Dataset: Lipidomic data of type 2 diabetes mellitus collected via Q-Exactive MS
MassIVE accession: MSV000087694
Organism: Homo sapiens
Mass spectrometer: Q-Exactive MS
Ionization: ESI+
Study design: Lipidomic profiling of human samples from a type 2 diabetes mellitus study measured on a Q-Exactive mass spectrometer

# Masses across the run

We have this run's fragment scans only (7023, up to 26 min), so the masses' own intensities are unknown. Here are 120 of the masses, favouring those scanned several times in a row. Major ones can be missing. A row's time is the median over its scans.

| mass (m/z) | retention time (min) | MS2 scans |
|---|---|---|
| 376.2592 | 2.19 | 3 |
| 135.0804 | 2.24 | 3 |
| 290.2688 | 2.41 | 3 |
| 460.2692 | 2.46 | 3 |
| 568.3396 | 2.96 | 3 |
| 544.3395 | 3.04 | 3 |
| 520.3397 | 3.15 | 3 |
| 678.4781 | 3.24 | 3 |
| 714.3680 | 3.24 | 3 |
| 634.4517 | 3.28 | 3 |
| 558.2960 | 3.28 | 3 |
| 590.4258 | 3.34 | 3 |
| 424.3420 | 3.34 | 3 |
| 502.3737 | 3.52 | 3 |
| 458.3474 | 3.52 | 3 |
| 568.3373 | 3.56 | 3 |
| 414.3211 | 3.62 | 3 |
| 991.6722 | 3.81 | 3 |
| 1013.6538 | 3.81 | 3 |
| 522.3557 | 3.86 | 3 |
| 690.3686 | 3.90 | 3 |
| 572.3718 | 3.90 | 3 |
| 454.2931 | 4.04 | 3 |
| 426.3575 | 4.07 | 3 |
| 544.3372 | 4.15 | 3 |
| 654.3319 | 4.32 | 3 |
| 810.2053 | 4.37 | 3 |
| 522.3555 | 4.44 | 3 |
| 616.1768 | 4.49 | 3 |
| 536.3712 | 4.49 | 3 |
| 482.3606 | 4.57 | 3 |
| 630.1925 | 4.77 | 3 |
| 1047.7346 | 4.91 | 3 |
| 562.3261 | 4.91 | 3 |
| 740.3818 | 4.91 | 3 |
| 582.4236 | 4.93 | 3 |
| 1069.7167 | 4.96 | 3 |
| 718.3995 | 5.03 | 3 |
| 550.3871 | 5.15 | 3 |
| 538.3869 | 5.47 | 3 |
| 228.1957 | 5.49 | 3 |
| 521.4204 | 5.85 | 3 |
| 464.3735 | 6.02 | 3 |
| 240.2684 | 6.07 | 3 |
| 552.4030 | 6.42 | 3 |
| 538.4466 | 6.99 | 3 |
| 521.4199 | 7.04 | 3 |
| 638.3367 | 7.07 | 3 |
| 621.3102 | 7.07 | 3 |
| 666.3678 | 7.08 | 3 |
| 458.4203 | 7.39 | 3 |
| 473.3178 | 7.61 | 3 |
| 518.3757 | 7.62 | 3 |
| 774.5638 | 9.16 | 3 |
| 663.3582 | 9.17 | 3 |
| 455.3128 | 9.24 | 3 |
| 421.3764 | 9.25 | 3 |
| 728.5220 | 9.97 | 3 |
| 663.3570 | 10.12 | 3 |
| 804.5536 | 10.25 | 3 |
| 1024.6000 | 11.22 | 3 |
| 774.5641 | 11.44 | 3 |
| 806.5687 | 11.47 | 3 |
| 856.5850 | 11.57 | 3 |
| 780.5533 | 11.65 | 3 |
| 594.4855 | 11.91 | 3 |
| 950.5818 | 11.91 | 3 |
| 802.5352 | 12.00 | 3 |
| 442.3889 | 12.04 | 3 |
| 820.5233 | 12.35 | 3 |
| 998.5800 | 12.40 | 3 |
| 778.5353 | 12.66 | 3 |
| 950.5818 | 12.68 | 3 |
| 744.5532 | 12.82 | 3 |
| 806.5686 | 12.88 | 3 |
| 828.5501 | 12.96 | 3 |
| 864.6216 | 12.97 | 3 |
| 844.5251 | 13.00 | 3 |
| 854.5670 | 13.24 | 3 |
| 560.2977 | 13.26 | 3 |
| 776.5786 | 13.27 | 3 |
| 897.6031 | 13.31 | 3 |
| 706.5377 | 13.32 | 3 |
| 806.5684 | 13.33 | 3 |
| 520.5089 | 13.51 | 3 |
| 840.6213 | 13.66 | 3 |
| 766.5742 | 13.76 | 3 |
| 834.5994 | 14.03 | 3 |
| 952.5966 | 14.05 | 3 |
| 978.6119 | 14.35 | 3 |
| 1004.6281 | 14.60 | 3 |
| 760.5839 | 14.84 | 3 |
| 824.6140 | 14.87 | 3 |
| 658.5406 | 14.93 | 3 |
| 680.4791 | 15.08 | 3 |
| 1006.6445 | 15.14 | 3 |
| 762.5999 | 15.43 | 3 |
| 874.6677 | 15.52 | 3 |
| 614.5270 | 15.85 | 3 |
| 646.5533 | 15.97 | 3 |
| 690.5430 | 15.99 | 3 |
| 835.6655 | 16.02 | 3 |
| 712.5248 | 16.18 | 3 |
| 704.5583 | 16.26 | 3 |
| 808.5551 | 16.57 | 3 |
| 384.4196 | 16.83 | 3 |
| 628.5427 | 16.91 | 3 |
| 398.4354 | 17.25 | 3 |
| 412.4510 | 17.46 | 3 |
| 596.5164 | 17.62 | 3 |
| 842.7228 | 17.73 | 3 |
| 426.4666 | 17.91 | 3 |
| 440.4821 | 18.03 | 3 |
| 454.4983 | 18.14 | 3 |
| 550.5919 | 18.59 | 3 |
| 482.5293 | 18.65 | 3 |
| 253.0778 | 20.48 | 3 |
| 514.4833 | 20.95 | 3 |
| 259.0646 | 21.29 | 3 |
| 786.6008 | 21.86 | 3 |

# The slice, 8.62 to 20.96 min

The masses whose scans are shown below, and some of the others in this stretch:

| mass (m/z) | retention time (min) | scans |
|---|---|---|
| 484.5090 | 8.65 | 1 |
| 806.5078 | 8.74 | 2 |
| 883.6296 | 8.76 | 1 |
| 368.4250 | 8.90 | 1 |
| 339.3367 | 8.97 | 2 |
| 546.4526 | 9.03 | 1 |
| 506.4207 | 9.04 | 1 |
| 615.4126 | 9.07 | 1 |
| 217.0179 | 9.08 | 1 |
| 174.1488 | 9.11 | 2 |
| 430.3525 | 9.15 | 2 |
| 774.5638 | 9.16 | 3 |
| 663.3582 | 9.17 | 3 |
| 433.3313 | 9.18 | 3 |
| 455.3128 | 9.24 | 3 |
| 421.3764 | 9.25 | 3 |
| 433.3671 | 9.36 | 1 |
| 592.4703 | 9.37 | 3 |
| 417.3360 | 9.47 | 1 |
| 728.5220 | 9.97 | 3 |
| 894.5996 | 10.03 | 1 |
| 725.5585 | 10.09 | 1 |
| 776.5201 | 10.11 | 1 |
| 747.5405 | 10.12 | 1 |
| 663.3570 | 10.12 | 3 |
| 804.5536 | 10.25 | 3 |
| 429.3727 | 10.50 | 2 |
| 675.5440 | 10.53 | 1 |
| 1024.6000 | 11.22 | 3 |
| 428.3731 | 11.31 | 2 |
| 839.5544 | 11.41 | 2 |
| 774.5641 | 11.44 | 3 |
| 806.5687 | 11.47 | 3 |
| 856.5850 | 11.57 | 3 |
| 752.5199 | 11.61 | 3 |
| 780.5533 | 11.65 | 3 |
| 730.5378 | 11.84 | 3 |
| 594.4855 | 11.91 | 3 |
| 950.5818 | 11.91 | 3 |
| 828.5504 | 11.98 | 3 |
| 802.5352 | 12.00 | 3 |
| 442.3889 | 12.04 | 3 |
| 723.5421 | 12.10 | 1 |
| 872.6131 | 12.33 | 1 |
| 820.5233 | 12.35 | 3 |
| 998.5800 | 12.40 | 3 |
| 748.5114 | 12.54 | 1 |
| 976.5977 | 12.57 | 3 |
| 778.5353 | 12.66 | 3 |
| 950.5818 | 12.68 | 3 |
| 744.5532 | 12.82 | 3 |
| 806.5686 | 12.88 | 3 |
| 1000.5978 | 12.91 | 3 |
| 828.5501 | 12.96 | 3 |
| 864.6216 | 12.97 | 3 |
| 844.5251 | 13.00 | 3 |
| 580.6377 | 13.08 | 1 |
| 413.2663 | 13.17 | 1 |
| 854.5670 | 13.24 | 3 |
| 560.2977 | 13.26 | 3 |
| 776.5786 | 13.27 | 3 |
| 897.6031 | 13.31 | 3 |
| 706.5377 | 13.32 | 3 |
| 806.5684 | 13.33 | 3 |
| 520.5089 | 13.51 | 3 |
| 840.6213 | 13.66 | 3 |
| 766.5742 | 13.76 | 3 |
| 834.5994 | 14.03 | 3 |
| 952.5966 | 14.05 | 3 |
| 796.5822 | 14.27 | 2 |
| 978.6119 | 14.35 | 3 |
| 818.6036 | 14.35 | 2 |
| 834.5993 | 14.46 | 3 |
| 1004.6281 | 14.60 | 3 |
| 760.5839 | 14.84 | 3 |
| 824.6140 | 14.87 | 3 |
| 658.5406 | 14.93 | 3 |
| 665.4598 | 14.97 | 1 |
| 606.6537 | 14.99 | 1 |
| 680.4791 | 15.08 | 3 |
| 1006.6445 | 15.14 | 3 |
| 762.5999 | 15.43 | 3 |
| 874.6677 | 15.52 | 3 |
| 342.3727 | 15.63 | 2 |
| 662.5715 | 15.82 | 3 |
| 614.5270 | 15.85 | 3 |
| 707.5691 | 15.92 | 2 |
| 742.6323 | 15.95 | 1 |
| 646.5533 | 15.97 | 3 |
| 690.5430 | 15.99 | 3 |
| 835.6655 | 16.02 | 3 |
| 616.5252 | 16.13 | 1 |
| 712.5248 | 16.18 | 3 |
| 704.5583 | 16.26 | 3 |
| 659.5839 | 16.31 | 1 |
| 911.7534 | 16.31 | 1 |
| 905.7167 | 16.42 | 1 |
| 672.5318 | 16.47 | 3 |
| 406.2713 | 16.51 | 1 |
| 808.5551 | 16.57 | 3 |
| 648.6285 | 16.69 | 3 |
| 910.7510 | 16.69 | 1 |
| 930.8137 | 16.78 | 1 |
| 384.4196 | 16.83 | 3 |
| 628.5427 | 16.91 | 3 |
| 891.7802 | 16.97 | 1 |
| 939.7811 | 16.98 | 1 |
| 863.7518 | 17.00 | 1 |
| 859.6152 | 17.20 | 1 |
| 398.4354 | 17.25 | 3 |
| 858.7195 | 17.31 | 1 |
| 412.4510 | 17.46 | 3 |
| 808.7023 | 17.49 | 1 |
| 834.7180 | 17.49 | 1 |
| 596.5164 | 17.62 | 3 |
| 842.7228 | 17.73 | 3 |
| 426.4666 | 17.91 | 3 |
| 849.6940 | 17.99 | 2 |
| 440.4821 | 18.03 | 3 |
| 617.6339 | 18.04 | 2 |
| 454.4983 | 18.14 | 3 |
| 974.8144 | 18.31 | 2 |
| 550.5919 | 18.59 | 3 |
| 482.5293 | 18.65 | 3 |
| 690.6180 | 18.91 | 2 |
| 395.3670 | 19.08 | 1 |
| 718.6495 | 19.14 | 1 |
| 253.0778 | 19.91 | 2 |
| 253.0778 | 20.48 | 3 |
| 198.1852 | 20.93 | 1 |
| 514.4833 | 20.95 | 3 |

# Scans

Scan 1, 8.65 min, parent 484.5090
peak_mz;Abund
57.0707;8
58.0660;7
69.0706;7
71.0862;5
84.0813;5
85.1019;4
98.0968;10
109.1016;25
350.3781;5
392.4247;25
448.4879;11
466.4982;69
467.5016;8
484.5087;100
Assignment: C31H66NO2+; most likely C31H65NO2 as [M+H]+. No structure assigned.
Annotated peaks: 57.0707 = C4H9+ | 58.0660 = C3H8N+ | 69.0706 = C5H9+ | 71.0862 = C5H11+ | 84.0813 = C5H10N+ | 85.1019 = C6H13+ | 98.0968 = C6H12N+ | 109.1016 = C8H13+ | 448.4879 = C31H62N+ (loss of 2 H2O) | 466.4982 = C31H64NO+ (loss of H2O) | 484.5087 = C31H66NO2+ precursor

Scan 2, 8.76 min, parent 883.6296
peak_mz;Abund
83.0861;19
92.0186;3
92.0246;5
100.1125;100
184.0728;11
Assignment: By mass alone: 100.1125 C6H14N+, 83.0861 C6H11+.

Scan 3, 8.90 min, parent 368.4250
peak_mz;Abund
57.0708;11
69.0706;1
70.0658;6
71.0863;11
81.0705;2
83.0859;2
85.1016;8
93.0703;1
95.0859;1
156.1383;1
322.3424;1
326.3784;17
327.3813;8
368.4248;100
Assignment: Composition C25H54N+; not identified further.
Annotated peaks: 57.0708 = C4H9+ | 69.0706 = C5H9+ | 71.0863 = C5H11+ | 83.0859 = C6H11+ | 85.1016 = C6H13+ | 326.3784 = C22H48N+ (loss of C3H6) | 368.4248 = C25H54N+ precursor

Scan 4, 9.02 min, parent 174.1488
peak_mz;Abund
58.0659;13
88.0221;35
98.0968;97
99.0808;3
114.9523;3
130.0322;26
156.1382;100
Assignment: Composition C9H20NO2+; not identified further.
Annotated peaks: 58.0659 = C3H8N+ (loss of C6H12O2) | 98.0968 = C6H12N+ (loss of C3H8O2) | 156.1382 = C9H18NO+ (loss of H2O)

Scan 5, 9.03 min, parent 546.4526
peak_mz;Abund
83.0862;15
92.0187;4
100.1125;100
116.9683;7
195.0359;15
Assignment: By mass alone: 100.1125 C6H14N+, 83.0862 C6H11+. Ranked ion formulas (unconfirmed): C34H60NO4+, score 0.45.

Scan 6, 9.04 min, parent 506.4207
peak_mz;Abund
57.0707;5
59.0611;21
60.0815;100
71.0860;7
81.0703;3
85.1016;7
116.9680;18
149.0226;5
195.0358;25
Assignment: Ion formula probably C31H56NO4+. This spectrum alone may not be enough to confirm it.
Annotated peaks: 57.0707 = C4H9+ | 71.0860 = C5H11+ | 85.1016 = C6H13+

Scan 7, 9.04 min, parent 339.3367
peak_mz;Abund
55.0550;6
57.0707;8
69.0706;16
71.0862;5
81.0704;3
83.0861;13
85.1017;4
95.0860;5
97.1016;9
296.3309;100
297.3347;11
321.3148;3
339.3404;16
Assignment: Composition C21H43N2O+; not identified further.

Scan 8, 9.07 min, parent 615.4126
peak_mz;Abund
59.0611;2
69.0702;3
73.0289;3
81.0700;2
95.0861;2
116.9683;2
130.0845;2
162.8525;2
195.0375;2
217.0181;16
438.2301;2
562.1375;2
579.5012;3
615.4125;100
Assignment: Composition C37H56N2NaO4+; not identified further. This ion alone may not settle the call.

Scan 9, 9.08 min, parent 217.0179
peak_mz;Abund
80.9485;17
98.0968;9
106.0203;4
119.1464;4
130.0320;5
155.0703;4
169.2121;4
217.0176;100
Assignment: Likely inorganic or metal-containing ion. A better scan would help confirm this.

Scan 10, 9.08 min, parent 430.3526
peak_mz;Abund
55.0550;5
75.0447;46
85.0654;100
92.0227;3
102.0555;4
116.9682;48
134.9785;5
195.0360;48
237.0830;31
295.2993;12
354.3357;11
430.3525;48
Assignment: By mass alone: 85.0654 C5H9O+, 75.0447 C3H7O2+.

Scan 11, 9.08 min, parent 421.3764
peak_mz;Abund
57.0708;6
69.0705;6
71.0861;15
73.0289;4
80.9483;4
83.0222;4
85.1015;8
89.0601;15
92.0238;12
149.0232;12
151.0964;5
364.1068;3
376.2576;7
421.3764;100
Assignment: By mass alone: 89.0601 C4H9O2+, 85.1015 C6H13+, 73.0289 C3H5O2+, 71.0861 C5H11+, 69.0705 C5H9+. Commonly read as 89.0601 (polyethylene glycol unit), though other structures fit.

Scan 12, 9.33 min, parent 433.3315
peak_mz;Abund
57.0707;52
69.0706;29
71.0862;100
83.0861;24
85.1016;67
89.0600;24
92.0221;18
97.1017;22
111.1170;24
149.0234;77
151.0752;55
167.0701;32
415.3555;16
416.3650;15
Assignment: Composition C27H45O4+; not identified further.
Annotated peaks: 57.0707 = C4H9+ | 69.0706 = C5H9+ | 71.0862 = C5H11+ | 83.0861 = C6H11+ | 85.1016 = C6H13+ | 97.1017 = C7H13+ | 111.1170 = C8H15+ | 149.0234 = C8H5O3+ | 151.0752 = C9H11O2+ | 167.0701 = C9H11O3+

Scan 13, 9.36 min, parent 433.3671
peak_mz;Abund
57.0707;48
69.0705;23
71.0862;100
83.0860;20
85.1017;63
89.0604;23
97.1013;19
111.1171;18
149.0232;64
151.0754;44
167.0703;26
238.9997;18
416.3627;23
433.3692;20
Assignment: Composition C28H49O3+; not identified further.
Annotated peaks: 57.0707 = C4H9+ | 69.0705 = C5H9+ | 71.0862 = C5H11+ | 83.0860 = C6H11+ | 85.1017 = C6H13+ | 97.1013 = C7H13+ | 111.1171 = C8H15+ | 151.0754 = C9H11O2+ | 167.0703 = C9H11O3+ | 433.3692 = C28H49O3+ precursor
Candidates for C28H48O3 [M+H]+, with the chance of each: beta-Tocopheryl quinone, CC1=CC(=O)C(C)=C(CCC(C)(O)CCCC(C)CCCC(C)CCCC(C)C)C1=O: 11% | CC1=C(C)C2(O)OC(C)(CCCC(C)CCCC(C)CCCC(C)C)CCC2=CC1=O: 11% | gamma-tocopherylquinone, CC1=C(C)C(=O)C(CCC(C)(O)CCCC(C)CCCC(C)CCCC(C)C)=CC1=O: 6% | something else: 72%

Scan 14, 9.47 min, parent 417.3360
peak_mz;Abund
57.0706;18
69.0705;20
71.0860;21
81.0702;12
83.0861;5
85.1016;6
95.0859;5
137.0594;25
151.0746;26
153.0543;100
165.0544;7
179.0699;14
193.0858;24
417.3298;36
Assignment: Composition C27H45O3+; not identified further.
Annotated peaks: 57.0706 = C4H9+ | 69.0705 = C5H9+ | 71.0860 = C5H11+ | 81.0702 = C6H9+ | 83.0861 = C6H11+ | 85.1016 = C6H13+ | 95.0859 = C7H11+ | 137.0594 = C8H9O2+ | 153.0543 = C8H9O3+ | 165.0544 = C9H9O3+ | 179.0699 = C10H11O3+ | 193.0858 = C11H13O3+

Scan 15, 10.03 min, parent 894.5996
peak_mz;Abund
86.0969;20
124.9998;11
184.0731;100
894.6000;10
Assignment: Level 4: C53H85NO8P+.
Annotated peaks: 86.0969 = C5H12N+ | 124.9998 = C2H6O4P+ | 184.0731 = C5H15NO4P+ | 894.6000 = C53H85NO8P+ precursor

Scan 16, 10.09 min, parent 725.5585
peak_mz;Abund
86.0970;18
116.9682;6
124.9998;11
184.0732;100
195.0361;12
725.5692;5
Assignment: Likely the lipid SM 36:4;O2 (C41H77N2O6P, [M+H]+).
Annotated peaks: 86.0970 = C5H12N+ | 124.9998 = C2H6O4P+ | 184.0732 = C5H15NO4P+ | 725.5692 = C41H78N2O6P+ precursor

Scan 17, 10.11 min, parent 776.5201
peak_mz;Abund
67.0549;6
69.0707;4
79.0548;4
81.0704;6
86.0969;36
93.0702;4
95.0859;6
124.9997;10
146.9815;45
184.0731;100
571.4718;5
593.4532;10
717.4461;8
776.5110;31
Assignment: Composition C42H76NNaO8P+; not identified further.
Annotated peaks: 67.0549 = C5H7+ | 81.0704 = C6H9+ | 86.0969 = C5H12N+ | 93.0702 = C7H9+ | 95.0859 = C7H11+ | 146.9815 = C2H5NaO4P+

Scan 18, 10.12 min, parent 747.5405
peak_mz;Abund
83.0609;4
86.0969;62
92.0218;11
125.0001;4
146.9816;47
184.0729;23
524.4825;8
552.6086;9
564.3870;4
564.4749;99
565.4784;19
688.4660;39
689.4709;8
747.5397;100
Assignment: Elutes with scan 16, and together they fit one molecule, C41H77N2O6P, as [M+H]+ there and [M+Na]+ here. So this ion is probably C41H77N2NaO6P+.
Annotated peaks: 86.0969 = C5H12N+ | 146.9816 = C2H5NaO4P+ | 747.5397 = C41H77N2NaO6P+ precursor

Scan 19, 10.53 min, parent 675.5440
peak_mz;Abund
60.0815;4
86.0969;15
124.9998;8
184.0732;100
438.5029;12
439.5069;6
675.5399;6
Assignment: [M+H]+ of SM 32:1;O2, C37H75N2O6P (rule-based lipid annotation).
Annotated peaks: 86.0969 = C5H12N+ | 124.9998 = C2H6O4P+ | 184.0732 = C5H15NO4P+ | 675.5399 = C37H76N2O6P+ precursor

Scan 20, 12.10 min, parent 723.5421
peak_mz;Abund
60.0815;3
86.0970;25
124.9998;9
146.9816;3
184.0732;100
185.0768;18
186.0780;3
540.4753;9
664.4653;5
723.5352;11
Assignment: Ion formula probably C39H77N2NaO6P+.
Annotated peaks: 86.0970 = C5H12N+ | 540.4753 = C34H63NNaO2+ (loss of C5H14NO4P) | 723.5352 = C39H77N2NaO6P+ precursor

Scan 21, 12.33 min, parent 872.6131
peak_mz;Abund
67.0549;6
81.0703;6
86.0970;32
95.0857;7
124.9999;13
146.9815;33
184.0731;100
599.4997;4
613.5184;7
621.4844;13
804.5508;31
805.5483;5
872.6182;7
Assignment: By mass alone: 95.0857 C7H11+, 86.0970 C5H12N+, 81.0703 C6H9+, 67.0549 C5H7+.

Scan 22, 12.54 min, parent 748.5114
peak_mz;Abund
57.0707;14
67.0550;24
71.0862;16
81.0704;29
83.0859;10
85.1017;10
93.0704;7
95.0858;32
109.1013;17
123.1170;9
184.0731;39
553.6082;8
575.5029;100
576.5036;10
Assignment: Ion formula probably C39H75NO10P+. Likely class: Glycerophospholipids.
Annotated peaks: 57.0707 = C4H9+ | 67.0550 = C5H7+ | 71.0862 = C5H11+ | 81.0704 = C6H9+ | 83.0859 = C6H11+ | 85.1017 = C6H13+ | 93.0704 = C7H9+ | 95.0858 = C7H11+ | 109.1013 = C8H13+ | 123.1170 = C9H15+ | 184.0731 = C5H15NO4P+

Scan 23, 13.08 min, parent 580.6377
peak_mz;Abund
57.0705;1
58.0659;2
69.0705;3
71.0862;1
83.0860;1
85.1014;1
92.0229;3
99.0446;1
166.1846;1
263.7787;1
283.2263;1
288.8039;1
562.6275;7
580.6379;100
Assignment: Composition C39H82NO+; not identified further.

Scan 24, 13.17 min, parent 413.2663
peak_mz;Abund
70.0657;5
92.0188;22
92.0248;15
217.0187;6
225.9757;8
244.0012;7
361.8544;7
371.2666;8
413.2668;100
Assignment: By mass alone: 92.0248 C4H2N3+, 70.0657 C4H8N+. Commonly read as 70.0657 (proline immonium), though other structures fit.

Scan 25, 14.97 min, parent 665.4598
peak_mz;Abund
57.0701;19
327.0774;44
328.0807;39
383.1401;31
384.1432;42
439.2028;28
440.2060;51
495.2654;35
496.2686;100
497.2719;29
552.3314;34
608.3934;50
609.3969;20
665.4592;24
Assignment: Ion formula probably C42H64O4P+. The selected precursor is its M+2 isotope peak.

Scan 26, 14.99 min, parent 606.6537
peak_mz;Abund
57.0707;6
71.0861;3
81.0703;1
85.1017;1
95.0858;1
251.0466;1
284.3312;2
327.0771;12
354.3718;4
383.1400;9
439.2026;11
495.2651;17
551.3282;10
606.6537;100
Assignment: By mass alone: 95.0858 C7H11+, 85.1017 C6H13+, 81.0703 C6H9+, 71.0861 C5H11+.

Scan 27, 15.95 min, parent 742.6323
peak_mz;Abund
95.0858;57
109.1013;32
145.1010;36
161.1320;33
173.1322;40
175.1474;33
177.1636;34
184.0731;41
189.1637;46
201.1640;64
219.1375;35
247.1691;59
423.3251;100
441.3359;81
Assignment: By mass alone: 109.1013 C8H13+, 95.0858 C7H11+.

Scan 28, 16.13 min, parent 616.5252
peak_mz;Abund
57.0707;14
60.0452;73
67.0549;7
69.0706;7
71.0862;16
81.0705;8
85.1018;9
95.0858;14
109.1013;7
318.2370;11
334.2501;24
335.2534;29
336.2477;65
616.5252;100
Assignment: By mass alone: 109.1013 C8H13+, 95.0858 C7H11+, 85.1018 C6H13+, 81.0705 C6H9+, 71.0862 C5H11+, 67.0549 C5H7+.

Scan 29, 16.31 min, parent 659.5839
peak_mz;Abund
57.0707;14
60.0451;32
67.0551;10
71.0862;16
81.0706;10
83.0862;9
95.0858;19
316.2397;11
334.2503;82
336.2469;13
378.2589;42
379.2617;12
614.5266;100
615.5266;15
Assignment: Mass differences fit C2H7N to 614.5266. By mass alone: 95.0858 C7H11+, 83.0862 C6H11+, 81.0706 C6H9+, 71.0862 C5H11+.

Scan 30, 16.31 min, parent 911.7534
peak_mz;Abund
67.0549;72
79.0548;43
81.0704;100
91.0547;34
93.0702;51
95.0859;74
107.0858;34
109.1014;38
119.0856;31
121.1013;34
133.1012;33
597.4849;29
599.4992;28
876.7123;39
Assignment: Ion formula probably C57H100NO7+. The selected precursor is its M+1 isotope peak.

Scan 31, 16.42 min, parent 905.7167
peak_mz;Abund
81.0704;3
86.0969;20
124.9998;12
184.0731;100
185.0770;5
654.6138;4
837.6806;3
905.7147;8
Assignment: Likely the lipid PC O-46:6 (C54H98NO7P, [M+H]+). The selected precursor is its M+1 isotope peak.

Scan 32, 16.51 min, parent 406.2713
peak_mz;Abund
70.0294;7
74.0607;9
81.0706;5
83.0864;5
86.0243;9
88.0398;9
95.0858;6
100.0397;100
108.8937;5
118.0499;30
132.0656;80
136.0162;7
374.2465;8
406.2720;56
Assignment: By mass alone: 132.0656 C5H10NO3+, 118.0499 C4H8NO3+, 100.0397 C4H6NO2+, 95.0858 C7H11+, 88.0398 C3H6NO2+, 86.0243 C3H4NO2+, 81.0706 C6H9+, 74.0607 C3H8NO+, 70.0294 C3H4NO+. Ranked ion formulas (unconfirmed): C20H41NO5P+, score 0.46.

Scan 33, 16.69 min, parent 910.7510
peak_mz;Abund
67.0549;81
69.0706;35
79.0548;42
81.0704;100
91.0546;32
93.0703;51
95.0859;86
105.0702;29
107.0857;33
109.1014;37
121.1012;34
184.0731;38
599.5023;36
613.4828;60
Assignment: By mass alone: 121.1012 C9H13+, 109.1014 C8H13+, 107.0857 C8H11+, 105.0702 C8H9+, 95.0859 C7H11+, 93.0703 C7H9+, 91.0546 C7H7+, 81.0704 C6H9+, 79.0548 C6H7+, 69.0706 C5H9+, 67.0549 C5H7+. Commonly read as 91.0546 (benzyl or tropylium), though other structures fit.

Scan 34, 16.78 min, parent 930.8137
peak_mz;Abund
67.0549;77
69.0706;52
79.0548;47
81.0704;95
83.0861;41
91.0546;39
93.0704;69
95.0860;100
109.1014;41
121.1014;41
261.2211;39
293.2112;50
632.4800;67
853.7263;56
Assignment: By mass alone: 121.1014 C9H13+, 109.1014 C8H13+, 95.0860 C7H11+, 93.0704 C7H9+, 91.0546 C7H7+, 83.0861 C6H11+, 81.0704 C6H9+, 79.0548 C6H7+, 69.0706 C5H9+, 67.0549 C5H7+. Commonly read as 91.0546 (benzyl or tropylium), though other structures fit.

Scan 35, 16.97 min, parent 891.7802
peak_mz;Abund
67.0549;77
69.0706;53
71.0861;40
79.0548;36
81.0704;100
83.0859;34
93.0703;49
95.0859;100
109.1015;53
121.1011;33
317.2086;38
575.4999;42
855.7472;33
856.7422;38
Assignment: Ion formula probably C55H104NO7+. The selected precursor is its M+1 isotope peak.

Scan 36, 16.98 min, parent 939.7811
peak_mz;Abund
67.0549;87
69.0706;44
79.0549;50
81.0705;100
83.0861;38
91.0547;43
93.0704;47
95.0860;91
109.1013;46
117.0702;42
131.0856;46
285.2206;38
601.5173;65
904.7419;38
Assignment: By mass alone: 131.0856 C10H11+, 117.0702 C9H9+, 109.1013 C8H13+, 95.0860 C7H11+, 93.0704 C7H9+, 91.0547 C7H7+, 83.0861 C6H11+, 81.0705 C6H9+, 79.0549 C6H7+, 69.0706 C5H9+, 67.0549 C5H7+. Commonly read as 91.0547 (benzyl or tropylium), though other structures fit.

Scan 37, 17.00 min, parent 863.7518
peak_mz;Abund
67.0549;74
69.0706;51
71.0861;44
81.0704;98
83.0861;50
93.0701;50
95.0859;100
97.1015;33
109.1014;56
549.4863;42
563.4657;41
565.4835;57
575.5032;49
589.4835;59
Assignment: By mass alone: 109.1014 C8H13+, 97.1015 C7H13+, 95.0859 C7H11+, 93.0701 C7H9+, 83.0861 C6H11+, 81.0704 C6H9+, 71.0861 C5H11+, 69.0706 C5H9+, 67.0549 C5H7+.

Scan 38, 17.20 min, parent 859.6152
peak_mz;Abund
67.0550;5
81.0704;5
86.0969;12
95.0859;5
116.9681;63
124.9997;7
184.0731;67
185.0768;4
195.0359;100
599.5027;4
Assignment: By mass alone: 95.0859 C7H11+, 86.0969 C5H12N+.

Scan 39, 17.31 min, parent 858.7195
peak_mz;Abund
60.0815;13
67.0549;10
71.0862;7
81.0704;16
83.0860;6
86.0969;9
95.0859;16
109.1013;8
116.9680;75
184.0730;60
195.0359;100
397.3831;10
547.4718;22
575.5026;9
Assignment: By mass alone: 109.1013 C8H13+, 95.0859 C7H11+, 86.0969 C5H12N+, 83.0860 C6H11+, 81.0704 C6H9+, 71.0862 C5H11+, 67.0549 C5H7+, 60.0815 C3H10N+.

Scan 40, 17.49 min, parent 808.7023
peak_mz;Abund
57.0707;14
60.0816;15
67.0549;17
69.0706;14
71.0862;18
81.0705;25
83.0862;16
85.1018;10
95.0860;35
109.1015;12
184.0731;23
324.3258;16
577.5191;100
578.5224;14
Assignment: Ion formula probably C49H94NO7+. This ion alone may not settle the call.
Annotated peaks: 57.0707 = C4H9+ | 60.0816 = C3H10N+ | 67.0549 = C5H7+ | 69.0706 = C5H9+ | 71.0862 = C5H11+ | 81.0705 = C6H9+ | 83.0862 = C6H11+ | 85.1018 = C6H13+ | 95.0860 = C7H11+ | 109.1015 = C8H13+ | 577.5191 = C37H69O4+

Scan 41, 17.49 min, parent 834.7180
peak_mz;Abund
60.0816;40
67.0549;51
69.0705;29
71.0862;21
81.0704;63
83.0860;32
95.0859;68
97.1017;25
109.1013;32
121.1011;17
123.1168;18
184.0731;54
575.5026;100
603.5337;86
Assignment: By mass alone: 123.1168 C9H15+, 121.1011 C9H13+, 109.1013 C8H13+, 97.1017 C7H13+, 95.0859 C7H11+, 83.0860 C6H11+, 81.0704 C6H9+, 71.0862 C5H11+, 69.0705 C5H9+, 67.0549 C5H7+.

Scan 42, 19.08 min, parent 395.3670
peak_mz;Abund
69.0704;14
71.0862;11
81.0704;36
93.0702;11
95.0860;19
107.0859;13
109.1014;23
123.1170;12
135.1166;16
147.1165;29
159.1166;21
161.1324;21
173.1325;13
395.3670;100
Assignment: C29H47+; most likely C29H50O2 as [M+H-2H2O]+. No structure assigned. Likely class: Steroids and steroid derivatives.
Annotated peaks: 69.0704 = C5H9+ | 71.0862 = C5H11+ | 81.0704 = C6H9+ | 93.0702 = C7H9+ | 95.0860 = C7H11+ | 107.0859 = C8H11+ | 109.1014 = C8H13+ | 123.1170 = C9H15+ | 135.1166 = C10H15+ | 147.1165 = C11H15+ | 159.1166 = C12H15+ | 161.1324 = C12H17+ | 173.1325 = C13H17+ | 395.3670 = C29H47+ precursor

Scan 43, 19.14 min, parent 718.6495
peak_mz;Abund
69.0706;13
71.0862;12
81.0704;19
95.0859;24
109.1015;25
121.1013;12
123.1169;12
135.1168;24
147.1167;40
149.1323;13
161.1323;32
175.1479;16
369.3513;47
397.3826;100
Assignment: Composition C49H84NO2+; not identified further.
Annotated peaks: 69.0706 = C5H9+ | 71.0862 = C5H11+ | 81.0704 = C6H9+ | 95.0859 = C7H11+ | 109.1015 = C8H13+ | 121.1013 = C9H13+ | 123.1169 = C9H15+ | 135.1168 = C10H15+ | 147.1167 = C11H15+ | 149.1323 = C11H17+ | 161.1323 = C12H17+ | 175.1479 = C13H19+

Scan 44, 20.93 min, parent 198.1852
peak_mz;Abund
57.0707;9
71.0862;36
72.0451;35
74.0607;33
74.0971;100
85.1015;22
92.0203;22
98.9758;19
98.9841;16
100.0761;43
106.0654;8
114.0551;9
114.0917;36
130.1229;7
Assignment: C12H24NO+; most likely C12H23NO as [M+H]+. No structure assigned.
Annotated peaks: 57.0707 = C4H9+ (loss of C8H15NO) | 71.0862 = C5H11+ (loss of C7H13NO) | 72.0451 = C3H6NO+ (loss of C9H18) | 74.0607 = C3H8NO+ (loss of C9H16) | 74.0971 = C4H12N+ (loss of C8H12O) | 85.1015 = C6H13+ (loss of C6H11NO) | 100.0761 = C5H10NO+ (loss of C7H14) | 114.0917 = C6H12NO+ (loss of C6H12) | 130.1229 = C7H16NO+ (loss of C5H8)

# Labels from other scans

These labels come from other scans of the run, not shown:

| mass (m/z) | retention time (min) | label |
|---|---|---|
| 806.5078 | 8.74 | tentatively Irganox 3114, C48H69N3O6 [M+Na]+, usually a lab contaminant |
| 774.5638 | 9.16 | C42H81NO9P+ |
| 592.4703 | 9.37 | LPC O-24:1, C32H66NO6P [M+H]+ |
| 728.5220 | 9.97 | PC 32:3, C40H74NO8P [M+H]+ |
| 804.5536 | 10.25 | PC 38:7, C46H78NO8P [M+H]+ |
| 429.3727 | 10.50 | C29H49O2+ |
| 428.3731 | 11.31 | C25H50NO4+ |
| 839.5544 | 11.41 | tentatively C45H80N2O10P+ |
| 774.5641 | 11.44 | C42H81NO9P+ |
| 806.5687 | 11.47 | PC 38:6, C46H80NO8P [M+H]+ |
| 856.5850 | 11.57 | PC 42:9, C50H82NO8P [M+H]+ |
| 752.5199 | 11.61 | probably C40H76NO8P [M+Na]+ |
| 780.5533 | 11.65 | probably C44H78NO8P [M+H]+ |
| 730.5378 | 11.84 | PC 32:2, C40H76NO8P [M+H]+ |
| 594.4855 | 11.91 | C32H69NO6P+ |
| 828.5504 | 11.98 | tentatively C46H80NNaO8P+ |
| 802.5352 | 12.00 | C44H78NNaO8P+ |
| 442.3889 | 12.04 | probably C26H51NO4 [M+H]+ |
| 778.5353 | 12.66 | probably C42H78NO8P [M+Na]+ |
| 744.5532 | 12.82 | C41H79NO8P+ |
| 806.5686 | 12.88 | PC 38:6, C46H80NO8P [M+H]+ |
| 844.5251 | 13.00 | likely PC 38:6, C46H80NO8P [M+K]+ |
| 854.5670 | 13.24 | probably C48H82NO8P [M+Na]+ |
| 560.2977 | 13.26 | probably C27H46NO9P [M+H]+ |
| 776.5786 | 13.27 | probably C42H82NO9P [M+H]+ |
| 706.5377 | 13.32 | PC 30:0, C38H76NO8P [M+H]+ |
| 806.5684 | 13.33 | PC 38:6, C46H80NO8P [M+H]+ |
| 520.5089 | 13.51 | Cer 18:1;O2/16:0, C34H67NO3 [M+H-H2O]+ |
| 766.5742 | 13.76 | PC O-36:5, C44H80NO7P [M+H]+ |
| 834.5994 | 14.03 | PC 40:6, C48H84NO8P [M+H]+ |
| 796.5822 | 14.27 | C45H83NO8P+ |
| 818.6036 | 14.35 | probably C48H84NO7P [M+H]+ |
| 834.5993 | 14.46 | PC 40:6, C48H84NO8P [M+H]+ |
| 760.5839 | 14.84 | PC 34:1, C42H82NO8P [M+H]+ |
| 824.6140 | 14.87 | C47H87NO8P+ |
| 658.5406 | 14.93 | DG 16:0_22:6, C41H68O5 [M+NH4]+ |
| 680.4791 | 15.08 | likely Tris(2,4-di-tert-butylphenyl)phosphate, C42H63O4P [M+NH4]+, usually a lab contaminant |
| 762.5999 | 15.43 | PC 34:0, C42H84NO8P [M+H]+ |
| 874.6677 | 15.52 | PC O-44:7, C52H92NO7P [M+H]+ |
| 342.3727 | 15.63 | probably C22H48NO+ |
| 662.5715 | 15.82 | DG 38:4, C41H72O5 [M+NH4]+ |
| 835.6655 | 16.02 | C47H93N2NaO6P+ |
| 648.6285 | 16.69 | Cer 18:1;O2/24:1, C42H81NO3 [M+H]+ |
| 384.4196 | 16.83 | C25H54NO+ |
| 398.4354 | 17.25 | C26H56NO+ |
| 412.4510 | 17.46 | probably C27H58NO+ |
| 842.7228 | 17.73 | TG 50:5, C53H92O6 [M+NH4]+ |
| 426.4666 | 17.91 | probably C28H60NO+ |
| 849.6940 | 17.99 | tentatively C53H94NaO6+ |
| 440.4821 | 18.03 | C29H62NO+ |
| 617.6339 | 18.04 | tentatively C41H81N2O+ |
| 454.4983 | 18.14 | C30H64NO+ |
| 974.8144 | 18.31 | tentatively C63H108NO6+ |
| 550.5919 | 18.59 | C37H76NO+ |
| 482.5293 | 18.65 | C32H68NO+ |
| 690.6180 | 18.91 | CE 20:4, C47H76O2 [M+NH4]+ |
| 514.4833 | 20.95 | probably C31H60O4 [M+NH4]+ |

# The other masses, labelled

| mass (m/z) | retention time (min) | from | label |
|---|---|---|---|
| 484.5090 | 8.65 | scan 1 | probably C31H65NO2 [M+H]+ |
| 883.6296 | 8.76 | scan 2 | unknown |
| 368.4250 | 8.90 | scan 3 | C25H54N+ |
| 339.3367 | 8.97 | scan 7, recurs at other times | probably C21H43N2O+ (perhaps background, or a peak's tail) |
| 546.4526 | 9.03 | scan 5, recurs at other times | unknown (perhaps background, or a peak's tail) |
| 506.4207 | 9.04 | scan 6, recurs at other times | tentatively C31H56NO4+ (perhaps background, or a peak's tail) |
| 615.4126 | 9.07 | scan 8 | probably C37H56N2NaO4+ |
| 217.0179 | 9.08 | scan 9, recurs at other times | probably an inorganic or metal-containing ion (perhaps background, or a peak's tail) |
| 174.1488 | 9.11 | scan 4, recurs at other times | C9H20NO2+ (perhaps background, or a peak's tail) |
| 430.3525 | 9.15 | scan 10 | unknown |
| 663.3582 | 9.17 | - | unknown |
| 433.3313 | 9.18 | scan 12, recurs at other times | C27H45O4+ (perhaps background, or a peak's tail) |
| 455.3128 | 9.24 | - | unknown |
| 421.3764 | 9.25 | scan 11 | unknown |
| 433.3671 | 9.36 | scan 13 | C28H49O3+ |
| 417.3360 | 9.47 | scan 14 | C27H45O3+ |
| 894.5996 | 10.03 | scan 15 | C53H85NO8P+ |
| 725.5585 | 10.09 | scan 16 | likely SM 36:4;O2, C41H77N2O6P [M+H]+ |
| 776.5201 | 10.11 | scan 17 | C42H76NNaO8P+ |
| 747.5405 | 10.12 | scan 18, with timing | probably [M+Na]+ of the molecule that gives 725.5585 (likely SM 36:4;O2) |
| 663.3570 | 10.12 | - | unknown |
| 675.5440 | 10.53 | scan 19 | SM 32:1;O2, C37H75N2O6P [M+H]+ |
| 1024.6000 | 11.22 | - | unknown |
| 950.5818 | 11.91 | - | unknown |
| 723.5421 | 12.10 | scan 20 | tentatively C39H77N2NaO6P+ |
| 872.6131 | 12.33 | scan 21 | unknown |
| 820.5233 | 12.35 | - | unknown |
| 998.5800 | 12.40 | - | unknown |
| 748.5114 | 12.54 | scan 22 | tentatively C39H75NO10P+ |
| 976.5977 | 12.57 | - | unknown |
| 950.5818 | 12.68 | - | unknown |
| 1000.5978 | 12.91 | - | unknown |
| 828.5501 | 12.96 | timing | probably [M+Na]+ of the molecule that gives 806.5686 (PC 38:6) |
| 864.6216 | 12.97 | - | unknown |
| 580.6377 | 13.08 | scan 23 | probably C39H82NO+ |
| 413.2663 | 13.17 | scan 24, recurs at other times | unknown (perhaps background, or a peak's tail) |
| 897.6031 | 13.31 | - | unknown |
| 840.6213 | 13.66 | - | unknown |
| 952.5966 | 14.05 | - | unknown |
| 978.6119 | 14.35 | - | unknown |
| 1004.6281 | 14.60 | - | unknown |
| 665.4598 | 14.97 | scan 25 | perhaps an isotope peak of C42H64O4P+ |
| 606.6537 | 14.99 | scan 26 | unknown |
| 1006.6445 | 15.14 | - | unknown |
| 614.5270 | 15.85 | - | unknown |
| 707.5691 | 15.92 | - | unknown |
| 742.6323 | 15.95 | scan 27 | unknown |
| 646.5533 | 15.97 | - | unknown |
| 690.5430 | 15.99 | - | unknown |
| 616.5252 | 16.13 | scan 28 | unknown |
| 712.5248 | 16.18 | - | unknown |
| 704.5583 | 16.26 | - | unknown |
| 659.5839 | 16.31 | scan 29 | unknown |
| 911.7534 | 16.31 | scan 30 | perhaps an isotope peak of C57H100NO7+ |
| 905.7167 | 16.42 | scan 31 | perhaps an isotope peak of C54H99NO7P+ |
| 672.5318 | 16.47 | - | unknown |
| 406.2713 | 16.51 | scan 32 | unknown |
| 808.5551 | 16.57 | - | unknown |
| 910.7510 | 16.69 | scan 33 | unknown |
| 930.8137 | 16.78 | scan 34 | unknown |
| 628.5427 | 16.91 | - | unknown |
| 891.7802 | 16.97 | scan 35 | perhaps an isotope peak of C55H104NO7+ |
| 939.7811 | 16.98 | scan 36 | unknown |
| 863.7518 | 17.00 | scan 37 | unknown |
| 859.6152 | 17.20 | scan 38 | unknown |
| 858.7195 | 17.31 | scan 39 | unknown |
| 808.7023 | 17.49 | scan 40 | tentatively C49H94NO7+ |
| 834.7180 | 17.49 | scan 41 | unknown |
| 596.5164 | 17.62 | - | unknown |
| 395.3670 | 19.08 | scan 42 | probably C29H50O2 [M+H-2H2O]+ |
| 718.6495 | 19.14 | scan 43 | C49H84NO2+ |
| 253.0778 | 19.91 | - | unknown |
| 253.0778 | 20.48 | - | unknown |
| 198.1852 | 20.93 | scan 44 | probably C12H23NO [M+H]+ |

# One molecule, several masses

- At 10.09 min, 2 masses probably come from one molecule, likely SM 36:4;O2 (C41H77N2O6P): 725.5585 [M+H]+ and 747.5405 [M+Na]+.
- At 12.88 min, 2 masses probably come from one molecule, PC 38:6 (C46H80NO8P): 806.5686 [M+H]+ and 828.5501 [M+Na]+.